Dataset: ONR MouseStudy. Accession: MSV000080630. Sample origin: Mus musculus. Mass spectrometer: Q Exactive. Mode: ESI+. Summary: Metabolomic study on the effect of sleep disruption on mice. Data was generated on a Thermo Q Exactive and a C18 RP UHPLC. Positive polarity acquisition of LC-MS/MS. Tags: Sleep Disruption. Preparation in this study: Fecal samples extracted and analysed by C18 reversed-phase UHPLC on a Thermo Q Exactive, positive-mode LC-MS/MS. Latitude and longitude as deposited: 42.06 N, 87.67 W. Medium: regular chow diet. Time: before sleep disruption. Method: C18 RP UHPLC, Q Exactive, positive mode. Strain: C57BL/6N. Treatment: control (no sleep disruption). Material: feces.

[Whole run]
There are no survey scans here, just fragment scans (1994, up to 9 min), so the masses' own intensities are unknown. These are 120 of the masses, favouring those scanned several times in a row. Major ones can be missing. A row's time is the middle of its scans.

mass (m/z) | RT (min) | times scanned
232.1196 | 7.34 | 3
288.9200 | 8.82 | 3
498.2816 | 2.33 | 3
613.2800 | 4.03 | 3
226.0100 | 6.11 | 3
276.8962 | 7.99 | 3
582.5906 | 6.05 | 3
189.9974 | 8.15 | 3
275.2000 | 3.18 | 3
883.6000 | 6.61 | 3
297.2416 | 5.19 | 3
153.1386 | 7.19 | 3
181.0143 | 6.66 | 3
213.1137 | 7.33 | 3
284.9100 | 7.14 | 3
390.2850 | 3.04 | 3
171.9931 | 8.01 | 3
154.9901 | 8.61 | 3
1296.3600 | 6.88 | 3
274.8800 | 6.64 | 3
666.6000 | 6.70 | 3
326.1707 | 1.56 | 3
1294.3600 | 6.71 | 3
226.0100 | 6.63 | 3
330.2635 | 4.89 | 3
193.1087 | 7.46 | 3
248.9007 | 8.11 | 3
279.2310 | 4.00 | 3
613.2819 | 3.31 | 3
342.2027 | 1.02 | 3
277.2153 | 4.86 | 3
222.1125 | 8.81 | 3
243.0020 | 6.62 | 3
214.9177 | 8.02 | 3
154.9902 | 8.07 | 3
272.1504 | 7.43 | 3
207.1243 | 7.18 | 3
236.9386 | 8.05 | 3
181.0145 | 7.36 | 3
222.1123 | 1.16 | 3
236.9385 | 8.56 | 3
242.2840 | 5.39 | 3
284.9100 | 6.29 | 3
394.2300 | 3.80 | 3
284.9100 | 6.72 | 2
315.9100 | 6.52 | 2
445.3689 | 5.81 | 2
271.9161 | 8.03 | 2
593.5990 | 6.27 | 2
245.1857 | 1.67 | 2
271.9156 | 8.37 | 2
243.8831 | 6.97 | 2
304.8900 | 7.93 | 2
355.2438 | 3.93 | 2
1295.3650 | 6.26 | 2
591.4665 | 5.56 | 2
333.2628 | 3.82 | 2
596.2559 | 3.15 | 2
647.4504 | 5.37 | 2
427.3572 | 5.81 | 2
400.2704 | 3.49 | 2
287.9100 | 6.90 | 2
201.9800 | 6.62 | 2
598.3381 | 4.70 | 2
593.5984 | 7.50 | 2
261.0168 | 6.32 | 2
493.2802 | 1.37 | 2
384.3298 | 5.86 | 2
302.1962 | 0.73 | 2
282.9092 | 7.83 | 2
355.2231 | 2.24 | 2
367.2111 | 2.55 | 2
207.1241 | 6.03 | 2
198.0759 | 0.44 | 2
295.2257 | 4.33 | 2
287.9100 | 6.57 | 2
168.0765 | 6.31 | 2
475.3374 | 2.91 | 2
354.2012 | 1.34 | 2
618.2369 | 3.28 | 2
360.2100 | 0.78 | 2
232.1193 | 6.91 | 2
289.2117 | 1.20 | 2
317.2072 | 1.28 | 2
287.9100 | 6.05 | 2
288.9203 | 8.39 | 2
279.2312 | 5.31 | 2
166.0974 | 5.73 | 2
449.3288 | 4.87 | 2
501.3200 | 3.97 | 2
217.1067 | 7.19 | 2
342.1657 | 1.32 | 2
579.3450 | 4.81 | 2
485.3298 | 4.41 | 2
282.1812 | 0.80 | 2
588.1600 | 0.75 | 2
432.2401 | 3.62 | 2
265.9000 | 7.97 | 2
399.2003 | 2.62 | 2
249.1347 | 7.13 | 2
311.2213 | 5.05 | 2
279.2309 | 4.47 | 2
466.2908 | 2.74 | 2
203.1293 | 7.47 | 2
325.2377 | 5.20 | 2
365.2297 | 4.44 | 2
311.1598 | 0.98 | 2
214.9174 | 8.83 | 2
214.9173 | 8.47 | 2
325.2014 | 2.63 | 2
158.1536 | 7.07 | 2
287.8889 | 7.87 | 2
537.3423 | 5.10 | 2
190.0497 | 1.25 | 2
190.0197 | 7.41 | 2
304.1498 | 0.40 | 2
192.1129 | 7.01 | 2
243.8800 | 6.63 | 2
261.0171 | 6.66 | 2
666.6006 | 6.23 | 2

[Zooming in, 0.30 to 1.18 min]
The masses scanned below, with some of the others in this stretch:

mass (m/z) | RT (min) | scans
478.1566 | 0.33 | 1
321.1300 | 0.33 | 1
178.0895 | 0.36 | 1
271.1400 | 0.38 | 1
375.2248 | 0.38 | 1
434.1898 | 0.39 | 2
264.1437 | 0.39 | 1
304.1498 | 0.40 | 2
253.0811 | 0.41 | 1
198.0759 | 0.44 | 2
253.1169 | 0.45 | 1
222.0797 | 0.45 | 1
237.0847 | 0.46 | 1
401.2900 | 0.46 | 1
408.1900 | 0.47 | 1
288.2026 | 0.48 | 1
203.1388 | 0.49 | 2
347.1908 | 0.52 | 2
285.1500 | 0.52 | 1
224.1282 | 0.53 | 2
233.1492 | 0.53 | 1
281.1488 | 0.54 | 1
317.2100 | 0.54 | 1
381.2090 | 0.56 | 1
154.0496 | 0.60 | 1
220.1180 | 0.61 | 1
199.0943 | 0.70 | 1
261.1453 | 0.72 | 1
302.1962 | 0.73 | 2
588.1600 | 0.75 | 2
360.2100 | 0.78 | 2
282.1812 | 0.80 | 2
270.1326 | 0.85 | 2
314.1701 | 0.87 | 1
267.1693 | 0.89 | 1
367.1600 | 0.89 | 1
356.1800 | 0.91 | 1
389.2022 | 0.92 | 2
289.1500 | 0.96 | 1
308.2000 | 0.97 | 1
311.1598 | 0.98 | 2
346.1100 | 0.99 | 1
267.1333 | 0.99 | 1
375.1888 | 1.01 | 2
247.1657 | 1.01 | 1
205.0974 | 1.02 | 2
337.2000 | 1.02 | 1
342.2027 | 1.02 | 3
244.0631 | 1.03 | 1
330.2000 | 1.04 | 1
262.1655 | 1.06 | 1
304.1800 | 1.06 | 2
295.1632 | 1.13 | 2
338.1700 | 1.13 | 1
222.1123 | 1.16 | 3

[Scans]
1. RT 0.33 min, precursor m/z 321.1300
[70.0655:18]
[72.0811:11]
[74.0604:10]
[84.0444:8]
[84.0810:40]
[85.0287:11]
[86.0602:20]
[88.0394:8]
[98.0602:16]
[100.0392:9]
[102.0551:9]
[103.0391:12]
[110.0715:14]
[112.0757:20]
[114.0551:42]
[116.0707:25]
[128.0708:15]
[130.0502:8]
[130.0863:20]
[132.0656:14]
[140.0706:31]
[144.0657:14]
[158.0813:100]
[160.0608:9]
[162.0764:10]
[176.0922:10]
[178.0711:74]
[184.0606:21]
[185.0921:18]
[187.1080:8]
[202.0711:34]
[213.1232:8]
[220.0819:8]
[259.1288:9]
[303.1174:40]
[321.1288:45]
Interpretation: Likely formula C12H20N2O8 ([M+H]+, ion C12H21N2O8+). Likely class: Carboxylic acids and derivatives.
Possible structures for C12H20N2O8 [M+H]+ (probability): Mugineic acid, O=C(O)C(O)CCNC(C(=O)O)C(O)CN1CCC1C(=O)O, p=41%; 3-epi-3-hydroxy-2'-deoxymugineic acid, O=C(O)C(O)CCNC(CCN1CC(O)C1C(=O)O)C(=O)O, p=14%; none of these, p=45%
Fragment ions: 321.1288 C12H21N2O8+ (precursor); 303.1174 C12H19N2O7+ (H2O lost); 259.1288 C11H19N2O5+ (CH2O3 lost); 220.0819 C8H14NO6+; 213.1232 C10H17N2O3+; 202.0711 C8H12NO5+; 187.1080 C8H15N2O3+; 185.0921 C8H13N2O3+; 184.0606 C8H10NO4+; 178.0711 C6H12NO5+; 176.0922 C7H14NO4+; 162.0764 C6H12NO4+; 160.0608 C6H10NO4+; 158.0813 C7H12NO3+; 144.0657 C6H10NO3+; 140.0706 C7H10NO2+; 132.0656 C5H10NO3+; 130.0863 C6H12NO2+; 130.0502 C5H8NO3+; 128.0708 C6H10NO2+; 116.0707 C5H10NO2+; 114.0551 C5H8NO2+; 112.0757 C6H10NO+; 103.0391 C4H7O3+; 102.0551 C4H8NO2+; 100.0392 C4H6NO2+; 98.0602 C5H8NO+; 88.0394 C3H6NO2+; 86.0602 C4H8NO+; 85.0287 C4H5O2+; 84.0810 C5H10N+; 84.0444 C4H6NO+; 74.0604 C3H8NO+; 72.0811 C4H10N+; 70.0655 C4H8N+

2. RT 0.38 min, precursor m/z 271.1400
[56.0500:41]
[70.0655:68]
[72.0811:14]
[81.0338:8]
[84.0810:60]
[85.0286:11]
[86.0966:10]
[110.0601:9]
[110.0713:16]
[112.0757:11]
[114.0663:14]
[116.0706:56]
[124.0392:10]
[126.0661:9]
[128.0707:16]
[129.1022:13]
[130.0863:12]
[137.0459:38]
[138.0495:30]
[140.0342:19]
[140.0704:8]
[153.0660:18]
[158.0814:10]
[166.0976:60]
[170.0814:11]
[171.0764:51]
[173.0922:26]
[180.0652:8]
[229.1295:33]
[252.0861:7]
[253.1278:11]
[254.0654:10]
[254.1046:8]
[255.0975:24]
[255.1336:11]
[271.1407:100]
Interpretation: Likely formula C11H18N4O4 ([M+H]+, ion C11H19N4O4+).
Possible structures for C11H18N4O4 [M+H]+ (probability): CC(=O)NC(CCCN=C1NC(=O)C(C)N1)C(=O)O (in silico), p=11%; none of these, p=89%
Fragment ions: 271.1407 C11H19N4O4+ (precursor); 253.1278 C11H17N4O3+ (H2O lost); 229.1295 C9H17N4O3+ (C2H2O lost); 180.0652 C9H10NO3+ (C2H9N3O lost); 173.0922 C7H13N2O3+ (C4H6N2O lost); 171.0764 C7H11N2O3+; 170.0814 C8H12NO3+; 166.0976 C8H12N3O+; 158.0814 C7H12NO3+; 153.0660 C7H9N2O2+; 140.0704 C7H10NO2+; 140.0342 C6H6NO3+; 137.0459 C5H5N4O+; 130.0863 C6H12NO2+; 129.1022 C6H13N2O+; 128.0707 C6H10NO2+; 126.0661 C5H8N3O+; 124.0392 C6H6NO2+; 116.0706 C5H10NO2+; 114.0663 C4H8N3O+; 112.0757 C6H10NO+; 110.0713 C5H8N3+; 110.0601 C6H8NO+; 86.0966 C5H12N+; 85.0286 C4H5O2+; 84.0810 C5H10N+; 81.0338 C5H5O+; 72.0811 C4H10N+; 70.0655 C4H8N+; 56.0500 C3H6N+

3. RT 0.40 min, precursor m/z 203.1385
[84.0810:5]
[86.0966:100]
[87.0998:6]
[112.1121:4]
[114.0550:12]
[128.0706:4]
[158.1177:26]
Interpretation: Likely formula C9H18N2O3 ([M+H]+, ion C9H19N2O3+).
Possible structures for C9H18N2O3 [M+H]+ (probability): Leu-ala, CC(C)CC(N)C(=O)NC(C)C(=O)O, p=22%; H-ile-ala-oh, CCC(C)C(N)C(=O)NC(C)C(=O)O, p=6%; none of these, p=72%
Fragment ions: 158.1177 C8H16NO2+ (CH3NO lost); 128.0706 C6H10NO2+ (C3H9NO lost); 114.0550 C5H8NO2+ (C4H11NO lost); 112.1121 C7H14N+ (C2H5NO3 lost); 86.0966 C5H12N+; 84.0810 C5H10N+

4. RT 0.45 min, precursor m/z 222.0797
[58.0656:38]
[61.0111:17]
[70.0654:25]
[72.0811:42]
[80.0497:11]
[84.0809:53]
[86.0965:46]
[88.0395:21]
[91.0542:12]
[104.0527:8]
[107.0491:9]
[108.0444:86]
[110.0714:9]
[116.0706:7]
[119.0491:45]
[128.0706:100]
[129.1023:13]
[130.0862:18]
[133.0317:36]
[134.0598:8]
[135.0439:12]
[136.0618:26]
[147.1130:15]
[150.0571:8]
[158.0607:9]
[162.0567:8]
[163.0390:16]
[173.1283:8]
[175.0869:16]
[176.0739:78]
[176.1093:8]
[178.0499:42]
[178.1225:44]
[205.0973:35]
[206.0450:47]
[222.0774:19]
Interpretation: Likely formula C8H15NO4S ([M+H]+, ion C8H16NO4S+).
Fragment ions: 222.0774 C8H16NO4S+ (precursor); 176.0739 C7H14NO2S+ (CH2O2 lost); 135.0439 C8H7O2+; 134.0598 C8H8NO+; 133.0317 C5H9O2S+ (C3H7NO2 lost); 130.0862 C6H12NO2+ (C2H4O2S lost); 128.0706 C6H10NO2+ (C2H6O2S lost); 119.0491 C8H7O+; 116.0706 C5H10NO2+; 108.0444 C6H6NO+; 107.0491 C7H7O+; 104.0527 C4H10NS+; 91.0542 C7H7+; 88.0395 C3H6NO2+; 86.0965 C5H12N+; 84.0809 C5H10N+; 80.0497 C5H6N+; 72.0811 C4H10N+; 70.0654 C4H8N+; 61.0111 C2H5S+; 58.0656 C3H8N+

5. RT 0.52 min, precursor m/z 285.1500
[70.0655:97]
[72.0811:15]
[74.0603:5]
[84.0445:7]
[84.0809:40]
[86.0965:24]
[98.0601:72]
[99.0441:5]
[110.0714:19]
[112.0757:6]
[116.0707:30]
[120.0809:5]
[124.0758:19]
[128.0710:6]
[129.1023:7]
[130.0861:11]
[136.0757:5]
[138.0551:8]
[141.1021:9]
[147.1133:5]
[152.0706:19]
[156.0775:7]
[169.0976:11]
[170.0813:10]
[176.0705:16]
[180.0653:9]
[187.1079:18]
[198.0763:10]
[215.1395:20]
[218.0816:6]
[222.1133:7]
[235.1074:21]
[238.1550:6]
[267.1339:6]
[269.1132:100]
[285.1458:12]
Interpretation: Low-mass fragments fit 120.0809 C8H10N+, 86.0965 C5H12N+, 84.0809 C5H10N+, 84.0445 C4H6NO+, 74.0603 C3H8NO+, 72.0811 C4H10N+, 70.0655 C4H8N+.

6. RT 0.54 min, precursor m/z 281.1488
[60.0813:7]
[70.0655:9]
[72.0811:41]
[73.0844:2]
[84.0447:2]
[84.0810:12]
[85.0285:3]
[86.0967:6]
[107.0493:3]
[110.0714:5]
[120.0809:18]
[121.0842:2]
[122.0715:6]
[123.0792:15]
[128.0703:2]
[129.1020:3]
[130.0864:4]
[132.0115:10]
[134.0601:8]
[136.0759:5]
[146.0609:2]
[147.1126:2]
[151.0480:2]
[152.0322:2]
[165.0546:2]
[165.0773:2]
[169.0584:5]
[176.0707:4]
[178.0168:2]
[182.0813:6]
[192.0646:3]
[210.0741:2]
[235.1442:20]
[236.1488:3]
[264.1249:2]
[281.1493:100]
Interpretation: Ion formula C14H21N2O4+; adduct and structure open. Likely class: Carboxylic acids and derivatives.
Fragment ions: 281.1493 C14H21N2O4+ (precursor); 264.1249 C14H18NO4+ (NH3 lost); 235.1442 C13H19N2O2+ (CH2O2 lost); 192.0646 C10H10NO3+ (C4H11NO lost); 182.0813 C9H12NO3+ (C5H9NO lost); 176.0707 C10H10NO2+; 165.0546 C9H9O3+; 147.1126 C6H15N2O2+; 146.0609 C9H8NO+; 136.0759 C8H10NO+; 134.0601 C8H8NO+; 130.0864 C6H12NO2+; 129.1020 C6H13N2O+; 128.0703 C6H10NO2+; 123.0792 C8H11O+; 122.0715 C8H10O+•; 120.0809 C8H10N+; 107.0493 C7H7O+; 86.0967 C5H12N+; 85.0285 C4H5O2+; 84.0810 C5H10N+; 84.0447 C4H6NO+; 72.0811 C4H10N+; 70.0655 C4H8N+; 60.0813 C3H10N+

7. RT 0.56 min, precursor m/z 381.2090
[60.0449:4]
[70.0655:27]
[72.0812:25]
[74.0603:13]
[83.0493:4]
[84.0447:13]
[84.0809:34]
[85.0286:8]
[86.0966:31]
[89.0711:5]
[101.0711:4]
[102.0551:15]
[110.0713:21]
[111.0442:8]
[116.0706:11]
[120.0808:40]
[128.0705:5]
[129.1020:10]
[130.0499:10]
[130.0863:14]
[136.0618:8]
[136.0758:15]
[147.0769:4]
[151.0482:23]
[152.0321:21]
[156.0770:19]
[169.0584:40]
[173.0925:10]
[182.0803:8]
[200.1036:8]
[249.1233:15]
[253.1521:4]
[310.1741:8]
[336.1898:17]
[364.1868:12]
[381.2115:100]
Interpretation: Likely formula C16H30N4O5 ([M+Na]+, ion C16H30N4NaO5+). A better scan would help confirm this.
Fragment ions: 381.2115 C16H30N4NaO5+ (precursor); 364.1868 C16H27N3NaO5+ (NH3 lost); 336.1898 C15H27N3NaO4+ (CH3NO lost); 249.1233 C13H17N2O3+; 182.0803 C9H12NO3+; 169.0584 C5H10N2NaO3+; 156.0770 C6H10N3O2+; 152.0321 C5H7NNaO3+; 151.0482 C5H8N2NaO2+; 136.0758 C8H10NO+; 130.0863 C6H12NO2+; 130.0499 C5H8NO3+; 129.1020 C6H13N2O+; 128.0705 C6H10NO2+; 120.0808 C8H10N+; 116.0706 C5H10NO2+; 111.0442 C6H7O2+; 110.0713 C5H8N3+; 102.0551 C4H8NO2+; 101.0711 C4H9N2O+; 89.0711 C3H9N2O+; 86.0966 C5H12N+; 85.0286 C4H5O2+; 84.0809 C5H10N+; 84.0447 C4H6NO+; 83.0493 C5H7O+; 74.0603 C3H8NO+; 72.0812 C4H10N+; 70.0655 C4H8N+; 60.0449 C2H6NO+

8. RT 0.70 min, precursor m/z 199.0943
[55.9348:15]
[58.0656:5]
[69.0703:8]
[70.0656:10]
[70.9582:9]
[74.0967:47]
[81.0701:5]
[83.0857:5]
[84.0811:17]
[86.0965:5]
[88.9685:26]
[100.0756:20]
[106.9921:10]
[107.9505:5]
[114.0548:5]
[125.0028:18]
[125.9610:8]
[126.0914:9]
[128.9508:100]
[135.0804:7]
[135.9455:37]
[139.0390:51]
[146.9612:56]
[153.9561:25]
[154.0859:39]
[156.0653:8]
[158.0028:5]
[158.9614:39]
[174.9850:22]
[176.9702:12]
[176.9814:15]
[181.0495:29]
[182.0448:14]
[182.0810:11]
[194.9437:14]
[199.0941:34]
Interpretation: Low-mass fragments fit 83.0857 C6H11+, 70.0656 C4H8N+, 69.0703 C5H9+.

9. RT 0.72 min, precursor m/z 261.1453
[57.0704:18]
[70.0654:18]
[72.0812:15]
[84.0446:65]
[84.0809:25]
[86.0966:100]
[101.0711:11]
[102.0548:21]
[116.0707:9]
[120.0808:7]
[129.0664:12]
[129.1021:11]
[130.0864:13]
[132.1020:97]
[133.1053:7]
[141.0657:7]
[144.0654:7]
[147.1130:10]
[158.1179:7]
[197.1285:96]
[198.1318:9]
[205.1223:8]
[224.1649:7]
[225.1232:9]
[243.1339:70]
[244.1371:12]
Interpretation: Tentatively Glu-Leu, CC(C)CC(NC(=O)C(N)CCC(=O)O)C(=O)O or a related isomer (C11H20N2O5, [M+H]+). Likely class: Carboxylic acids and derivatives.
Possible structures for C11H20N2O5 [M+H]+ (probability): Glu-Leu, CC(C)CC(NC(=O)C(N)CCC(=O)O)C(=O)O, p=41%; none of these, p=59%
Fragment ions: 243.1339 C11H19N2O4+ (H2O lost); 225.1232 C11H17N2O3+ (2 H2O lost); 197.1285 C10H17N2O2+ (CH2O2 + H2O lost); 158.1179 C8H16NO2+; 147.1130 C6H15N2O2+; 144.0654 C6H10NO3+; 141.0657 C6H9N2O2+; 132.1020 C6H14NO2+; 130.0864 C6H12NO2+; 129.1021 C6H13N2O+; 129.0664 C5H9N2O2+; 120.0808 C8H10N+; 116.0707 C5H10NO2+; 102.0548 C4H8NO2+; 101.0711 C4H9N2O+; 86.0966 C5H12N+; 84.0809 C5H10N+; 84.0446 C4H6NO+; 72.0812 C4H10N+; 70.0654 C4H8N+; 57.0704 C4H9+

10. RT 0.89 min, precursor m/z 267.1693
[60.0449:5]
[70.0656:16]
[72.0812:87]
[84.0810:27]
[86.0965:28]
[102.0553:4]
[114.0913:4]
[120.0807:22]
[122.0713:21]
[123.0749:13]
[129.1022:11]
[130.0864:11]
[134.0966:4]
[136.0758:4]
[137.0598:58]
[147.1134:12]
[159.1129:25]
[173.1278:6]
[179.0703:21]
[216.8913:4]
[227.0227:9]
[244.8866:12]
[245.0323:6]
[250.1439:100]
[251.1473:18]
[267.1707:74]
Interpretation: [M+H]+ of C14H22N2O3; best candidate, uncertain: COc1cc(CCC(=O)NCCCCN)ccc1O. Likely class: Phenols.
Possible structures for C14H22N2O3 [M+H]+ (probability): COc1cc(CCC(=O)NCCCCN)ccc1O, p=58%; COc1ccc(CCC(=O)NCCCCN)cc1O (in silico), p=4%; none of these, p=38%
Fragment ions: 267.1707 C14H23N2O3+ (precursor); 250.1439 C14H20NO3+ (NH3 lost); 179.0703 C10H11O3+ (C4H12N2 lost); 173.1278 C8H17N2O2+ (C6H6O lost); 159.1129 C7H15N2O2+; 147.1134 C6H15N2O2+; 137.0598 C8H9O2+; 136.0758 C8H10NO+; 134.0966 C9H12N+; 130.0864 C6H12NO2+; 129.1022 C6H13N2O+; 120.0807 C8H10N+; 114.0913 C6H12NO+; 102.0553 C4H8NO2+; 86.0965 C5H12N+; 84.0810 C5H10N+; 72.0812 C4H10N+; 70.0656 C4H8N+; 60.0449 C2H6NO+

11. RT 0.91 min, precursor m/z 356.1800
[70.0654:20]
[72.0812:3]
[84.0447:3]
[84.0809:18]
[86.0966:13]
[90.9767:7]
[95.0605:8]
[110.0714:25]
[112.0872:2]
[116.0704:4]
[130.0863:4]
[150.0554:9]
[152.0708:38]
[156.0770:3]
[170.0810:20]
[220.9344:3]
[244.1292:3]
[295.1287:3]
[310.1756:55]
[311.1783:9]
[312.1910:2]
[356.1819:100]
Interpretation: Ion formula C16H26N3O6+; adduct and structure open.
Fragment ions: 356.1819 C16H26N3O6+ (precursor); 312.1910 C15H26N3O4+ (CO2 lost); 310.1756 C15H24N3O4+ (CH2O2 lost); 295.1287 C14H19N2O5+ (C2H7NO lost); 244.1292 C10H18N3O4+; 170.0810 C8H12NO3+; 156.0770 C6H10N3O2+; 152.0708 C8H10NO2+; 150.0554 C8H8NO2+; 130.0863 C6H12NO2+; 116.0704 C5H10NO2+; 112.0872 C5H10N3+; 110.0714 C5H8N3+; 95.0605 C5H7N2+; 86.0966 C5H12N+; 84.0809 C5H10N+; 84.0447 C4H6NO+; 72.0812 C4H10N+; 70.0654 C4H8N+

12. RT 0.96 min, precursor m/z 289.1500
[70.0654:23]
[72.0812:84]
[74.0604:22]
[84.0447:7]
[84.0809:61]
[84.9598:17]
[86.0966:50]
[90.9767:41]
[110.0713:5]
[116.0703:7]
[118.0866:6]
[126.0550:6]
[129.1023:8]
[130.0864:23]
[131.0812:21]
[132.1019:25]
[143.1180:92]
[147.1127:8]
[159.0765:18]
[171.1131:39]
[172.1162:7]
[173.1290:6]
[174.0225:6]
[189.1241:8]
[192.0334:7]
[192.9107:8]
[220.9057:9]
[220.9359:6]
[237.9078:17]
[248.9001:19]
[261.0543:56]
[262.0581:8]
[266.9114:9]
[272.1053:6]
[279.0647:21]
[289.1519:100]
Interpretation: Elutes with scan 10, and the two masses fit one molecule, C14H22N2O3, as [M+H]+ there and [M+Na]+ here. The ion is then C14H22N2NaO3+.
Fragment ions: 289.1519 C14H22N2NaO3+ (precursor); 159.0765 C6H11N2O3+; 147.1127 C6H15N2O2+; 143.1180 C7H15N2O+; 132.1019 C6H14NO2+; 131.0812 C5H11N2O2+; 130.0864 C6H12NO2+; 129.1023 C6H13N2O+; 126.0550 C6H8NO2+; 118.0866 C5H12NO2+; 116.0703 C5H10NO2+; 86.0966 C5H12N+; 84.0809 C5H10N+; 84.0447 C4H6NO+; 74.0604 C3H8NO+; 72.0812 C4H10N+; 70.0654 C4H8N+

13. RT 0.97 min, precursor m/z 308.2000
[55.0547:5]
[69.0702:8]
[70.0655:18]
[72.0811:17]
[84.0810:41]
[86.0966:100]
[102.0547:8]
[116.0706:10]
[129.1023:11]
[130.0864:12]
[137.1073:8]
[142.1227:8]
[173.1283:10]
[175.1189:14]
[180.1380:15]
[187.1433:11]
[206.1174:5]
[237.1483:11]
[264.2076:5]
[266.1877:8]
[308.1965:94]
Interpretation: Low-mass fragments fit 116.0706 C5H10NO2+, 102.0547 C4H8NO2+, 86.0966 C5H12N+, 84.0810 C5H10N+, 72.0811 C4H10N+, 70.0655 C4H8N+, 69.0702 C5H9+.

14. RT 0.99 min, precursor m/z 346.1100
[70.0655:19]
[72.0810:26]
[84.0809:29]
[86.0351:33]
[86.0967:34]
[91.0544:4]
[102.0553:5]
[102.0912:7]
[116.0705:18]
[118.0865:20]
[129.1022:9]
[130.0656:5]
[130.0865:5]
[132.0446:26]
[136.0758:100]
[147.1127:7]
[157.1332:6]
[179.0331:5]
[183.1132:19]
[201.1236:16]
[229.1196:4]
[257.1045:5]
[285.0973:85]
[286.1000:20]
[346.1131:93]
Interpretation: Low-mass fragments fit 118.0865 C5H12NO2+, 116.0705 C5H10NO2+, 102.0553 C4H8NO2+, 86.0967 C5H12N+, 84.0809 C5H10N+, 72.0810 C4H10N+, 70.0655 C4H8N+.

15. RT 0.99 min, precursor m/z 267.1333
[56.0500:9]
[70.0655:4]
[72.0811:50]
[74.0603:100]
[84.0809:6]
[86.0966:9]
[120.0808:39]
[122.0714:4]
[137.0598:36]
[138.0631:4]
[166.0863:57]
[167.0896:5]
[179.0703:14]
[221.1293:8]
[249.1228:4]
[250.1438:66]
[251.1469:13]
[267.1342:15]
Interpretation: Likely H-Thr-Phe-OH, CC(O)C(N)C(=O)NC(Cc1ccccc1)C(=O)O or a close isomer (C13H18N2O4, [M+H]+).
Fragment ions: 267.1342 C13H19N2O4+ (precursor); 249.1228 C13H17N2O3+ (H2O lost); 221.1293 C12H17N2O2+ (CH2O2 lost); 179.0703 C10H11O3+ (C3H8N2O lost); 166.0863 C9H12NO2+; 137.0598 C8H9O2+; 120.0808 C8H10N+; 86.0966 C5H12N+; 84.0809 C5H10N+; 74.0603 C3H8NO+; 72.0811 C4H10N+; 70.0655 C4H8N+; 56.0500 C3H6N+

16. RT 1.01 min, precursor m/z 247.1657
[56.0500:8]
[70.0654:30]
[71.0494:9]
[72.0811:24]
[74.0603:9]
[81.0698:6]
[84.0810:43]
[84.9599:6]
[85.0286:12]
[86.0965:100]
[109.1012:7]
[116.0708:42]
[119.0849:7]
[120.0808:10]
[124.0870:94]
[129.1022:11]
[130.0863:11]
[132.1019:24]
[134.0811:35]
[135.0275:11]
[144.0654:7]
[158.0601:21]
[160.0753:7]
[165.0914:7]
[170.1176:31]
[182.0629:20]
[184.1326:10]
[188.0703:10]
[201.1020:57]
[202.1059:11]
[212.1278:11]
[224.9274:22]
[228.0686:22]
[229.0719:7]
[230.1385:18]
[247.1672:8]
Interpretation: Ion formula probably C11H23N2O4+. Likely class: Carboxylic acids and derivatives.
Fragment ions: 247.1672 C11H23N2O4+ (precursor); 230.1385 C11H20NO4+ (NH3 lost); 212.1278 C11H18NO3+ (H2O + NH3 lost); 184.1326 C10H18NO2+ (CH5NO2 lost); 170.1176 C9H16NO2+ (C2H7NO2 lost); 165.0914 C10H13O2+; 144.0654 C6H10NO3+; 134.0811 C5H12NO3+; 132.1019 C6H14NO2+; 130.0863 C6H12NO2+; 129.1022 C6H13N2O+; 120.0808 C8H10N+; 119.0849 C9H11+; 116.0708 C5H10NO2+; 109.1012 C8H13+; 86.0965 C5H12N+; 85.0286 C4H5O2+; 84.0810 C5H10N+; 81.0698 C6H9+; 74.0603 C3H8NO+; 72.0811 C4H10N+; 71.0494 C4H7O+; 70.0654 C4H8N+; 56.0500 C3H6N+

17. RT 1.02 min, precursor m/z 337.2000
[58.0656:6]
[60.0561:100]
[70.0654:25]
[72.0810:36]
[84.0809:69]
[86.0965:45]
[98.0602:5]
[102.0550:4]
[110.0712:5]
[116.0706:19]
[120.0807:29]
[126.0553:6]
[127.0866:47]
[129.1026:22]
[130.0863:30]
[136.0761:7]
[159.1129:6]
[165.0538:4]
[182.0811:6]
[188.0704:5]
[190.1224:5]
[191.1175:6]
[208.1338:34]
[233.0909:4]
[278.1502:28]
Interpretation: Low-mass fragments fit 120.0807 C8H10N+, 116.0706 C5H10NO2+, 86.0965 C5H12N+, 84.0809 C5H10N+, 72.0810 C4H10N+, 70.0654 C4H8N+, 58.0656 C3H8N+.

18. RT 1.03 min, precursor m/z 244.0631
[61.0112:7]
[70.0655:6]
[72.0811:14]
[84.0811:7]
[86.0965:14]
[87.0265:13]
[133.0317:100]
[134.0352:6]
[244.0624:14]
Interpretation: Ranked ion formulas (unconfirmed): C10H14NO4S+ 0.69. The first would be C10H13NO4S as [M+H]+. Under C10H14NO4S+: fragment formulas: 133.0317 C5H9O2S+, 87.0265 C4H7S+, 84.0811 C5H10N+, 72.0811 C4H10N+, 70.0655 C4H8N+, 61.0112 C2H5S+.

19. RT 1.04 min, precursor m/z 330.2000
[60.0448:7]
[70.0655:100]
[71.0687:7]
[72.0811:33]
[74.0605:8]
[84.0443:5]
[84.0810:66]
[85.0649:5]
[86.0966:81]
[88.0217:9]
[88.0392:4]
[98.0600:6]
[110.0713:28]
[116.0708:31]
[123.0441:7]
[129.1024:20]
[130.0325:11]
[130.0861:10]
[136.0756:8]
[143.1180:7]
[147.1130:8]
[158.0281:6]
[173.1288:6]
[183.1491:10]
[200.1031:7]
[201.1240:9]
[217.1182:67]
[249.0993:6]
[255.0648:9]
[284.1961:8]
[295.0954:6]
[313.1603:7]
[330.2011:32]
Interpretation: Ion formula probably C15H28N3O5+.
Possible structures for C15H27N3O5 [M+H]+ (probability): Ile-Pro-Thr, CCC(C)C(N)C(=O)N1CCCC1C(=O)NC(C(=O)O)C(C)O, p=7%; Leu-Pro-Thr, CC(C)CC(N)C(=O)N1CCCC1C(=O)NC(C(=O)O)C(C)O, p=3%; none of these, p=90%
Fragment ions: 330.2011 C15H28N3O5+ (precursor); 284.1961 C14H26N3O3+ (CH2O2 lost); 217.1182 C9H17N2O4+; 201.1240 C9H17N2O3+; 200.1031 C8H14N3O3+; 183.1491 C10H19N2O+; 173.1288 C8H17N2O2+; 147.1130 C6H15N2O2+; 143.1180 C7H15N2O+; 136.0756 C8H10NO+; 130.0861 C6H12NO2+; 129.1024 C6H13N2O+; 123.0441 C7H7O2+; 116.0708 C5H10NO2+; 110.0713 C5H8N3+; 98.0600 C5H8NO+; 88.0392 C3H6NO2+; 86.0966 C5H12N+; 85.0649 C5H9O+; 84.0810 C5H10N+; 84.0443 C4H6NO+; 74.0605 C3H8NO+; 72.0811 C4H10N+; 70.0655 C4H8N+; 60.0448 C2H6NO+

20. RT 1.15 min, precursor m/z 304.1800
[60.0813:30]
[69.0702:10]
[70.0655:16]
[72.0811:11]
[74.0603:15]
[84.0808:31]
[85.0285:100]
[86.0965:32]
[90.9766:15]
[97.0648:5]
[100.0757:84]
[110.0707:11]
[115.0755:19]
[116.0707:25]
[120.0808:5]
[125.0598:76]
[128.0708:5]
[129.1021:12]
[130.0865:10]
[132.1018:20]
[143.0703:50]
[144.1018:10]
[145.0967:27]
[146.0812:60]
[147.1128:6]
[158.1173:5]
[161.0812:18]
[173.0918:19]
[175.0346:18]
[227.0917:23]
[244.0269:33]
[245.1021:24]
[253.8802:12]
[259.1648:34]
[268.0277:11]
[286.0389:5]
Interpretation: Low-mass fragments fit 145.0967 C6H13N2O2+, 116.0707 C5H10NO2+, 86.0965 C5H12N+, 85.0285 C4H5O2+, 84.0808 C5H10N+, 74.0603 C3H8NO+, 72.0811 C4H10N+, 70.0655 C4H8N+, 69.0702 C5H9+, 60.0813 C3H10N+.

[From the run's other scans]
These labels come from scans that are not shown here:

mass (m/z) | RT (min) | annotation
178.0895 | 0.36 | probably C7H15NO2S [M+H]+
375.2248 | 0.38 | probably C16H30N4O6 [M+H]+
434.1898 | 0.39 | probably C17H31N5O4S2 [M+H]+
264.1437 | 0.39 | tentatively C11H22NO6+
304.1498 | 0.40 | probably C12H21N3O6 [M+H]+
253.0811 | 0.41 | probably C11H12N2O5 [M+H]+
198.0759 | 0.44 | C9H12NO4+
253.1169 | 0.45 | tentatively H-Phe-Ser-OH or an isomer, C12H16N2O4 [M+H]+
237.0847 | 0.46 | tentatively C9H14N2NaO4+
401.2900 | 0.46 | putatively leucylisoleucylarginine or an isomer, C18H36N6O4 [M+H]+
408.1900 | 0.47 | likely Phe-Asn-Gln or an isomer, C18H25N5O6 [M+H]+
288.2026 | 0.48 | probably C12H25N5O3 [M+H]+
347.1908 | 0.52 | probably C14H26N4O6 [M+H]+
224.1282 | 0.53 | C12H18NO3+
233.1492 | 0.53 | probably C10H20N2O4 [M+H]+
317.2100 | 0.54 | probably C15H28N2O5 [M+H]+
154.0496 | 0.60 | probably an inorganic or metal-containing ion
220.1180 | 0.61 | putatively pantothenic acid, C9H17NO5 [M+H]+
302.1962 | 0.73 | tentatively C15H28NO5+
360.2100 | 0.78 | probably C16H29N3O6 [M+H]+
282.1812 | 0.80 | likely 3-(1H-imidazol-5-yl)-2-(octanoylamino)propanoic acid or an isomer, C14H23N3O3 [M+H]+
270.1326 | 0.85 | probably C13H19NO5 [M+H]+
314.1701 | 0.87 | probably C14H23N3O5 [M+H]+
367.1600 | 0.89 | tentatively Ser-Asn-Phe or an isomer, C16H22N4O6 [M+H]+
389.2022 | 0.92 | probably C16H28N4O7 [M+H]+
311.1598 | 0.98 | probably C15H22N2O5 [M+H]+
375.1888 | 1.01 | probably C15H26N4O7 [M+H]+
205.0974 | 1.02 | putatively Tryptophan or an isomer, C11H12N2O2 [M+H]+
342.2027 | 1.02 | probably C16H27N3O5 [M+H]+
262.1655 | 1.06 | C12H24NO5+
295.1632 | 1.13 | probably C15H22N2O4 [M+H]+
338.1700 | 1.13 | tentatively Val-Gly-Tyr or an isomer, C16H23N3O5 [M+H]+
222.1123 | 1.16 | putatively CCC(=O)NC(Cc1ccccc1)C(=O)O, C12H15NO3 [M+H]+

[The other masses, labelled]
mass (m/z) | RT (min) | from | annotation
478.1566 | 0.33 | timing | probably [M+2Na-H]+ of the molecule that gives 434.1898 (C17H31N5O4S2)
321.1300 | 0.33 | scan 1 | probably C12H20N2O8 [M+H]+
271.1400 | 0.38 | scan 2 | probably C11H18N4O4 [M+H]+
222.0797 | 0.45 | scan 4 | probably C8H15NO4S [M+H]+
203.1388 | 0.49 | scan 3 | probably C9H18N2O3 [M+H]+
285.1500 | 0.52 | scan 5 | unlabelled
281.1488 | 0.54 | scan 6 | C14H21N2O4+
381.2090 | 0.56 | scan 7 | probably C16H30N4O5 [M+Na]+
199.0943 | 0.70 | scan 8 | unlabelled
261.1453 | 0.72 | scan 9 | tentatively Glu-Leu or an isomer, C11H20N2O5 [M+H]+
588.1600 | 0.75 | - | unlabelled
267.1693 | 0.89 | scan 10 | tentatively COc1cc(CCC(=O)NCCCCN)ccc1O, C14H22N2O3 [M+H]+
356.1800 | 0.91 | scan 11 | C16H26N3O6+
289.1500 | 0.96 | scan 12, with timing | probably [M+Na]+ of the molecule that gives 267.1693 (tentatively COc1cc(CCC(=O)NCCCCN)ccc1O)
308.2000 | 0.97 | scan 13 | unlabelled
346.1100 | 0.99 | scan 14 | unlabelled
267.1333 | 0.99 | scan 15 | likely H-Thr-Phe-OH or an isomer, C13H18N2O4 [M+H]+
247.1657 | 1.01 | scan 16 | tentatively C11H23N2O4+
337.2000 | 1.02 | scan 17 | unlabelled
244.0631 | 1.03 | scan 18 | unlabelled
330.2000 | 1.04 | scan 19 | tentatively C15H28N3O5+
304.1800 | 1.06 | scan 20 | unlabelled

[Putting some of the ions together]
- At 0.39 min, 2 masses probably come from one molecule, C17H31N5O4S2: 434.1898 [M+H]+ and 478.1566 [M+2Na-H]+.
- At 0.89 min, 2 masses probably come from one molecule, tentatively COc1cc(CCC(=O)NCCCCN)ccc1O (C14H22N2O3): 267.1693 [M+H]+ and 289.1500 [M+Na]+.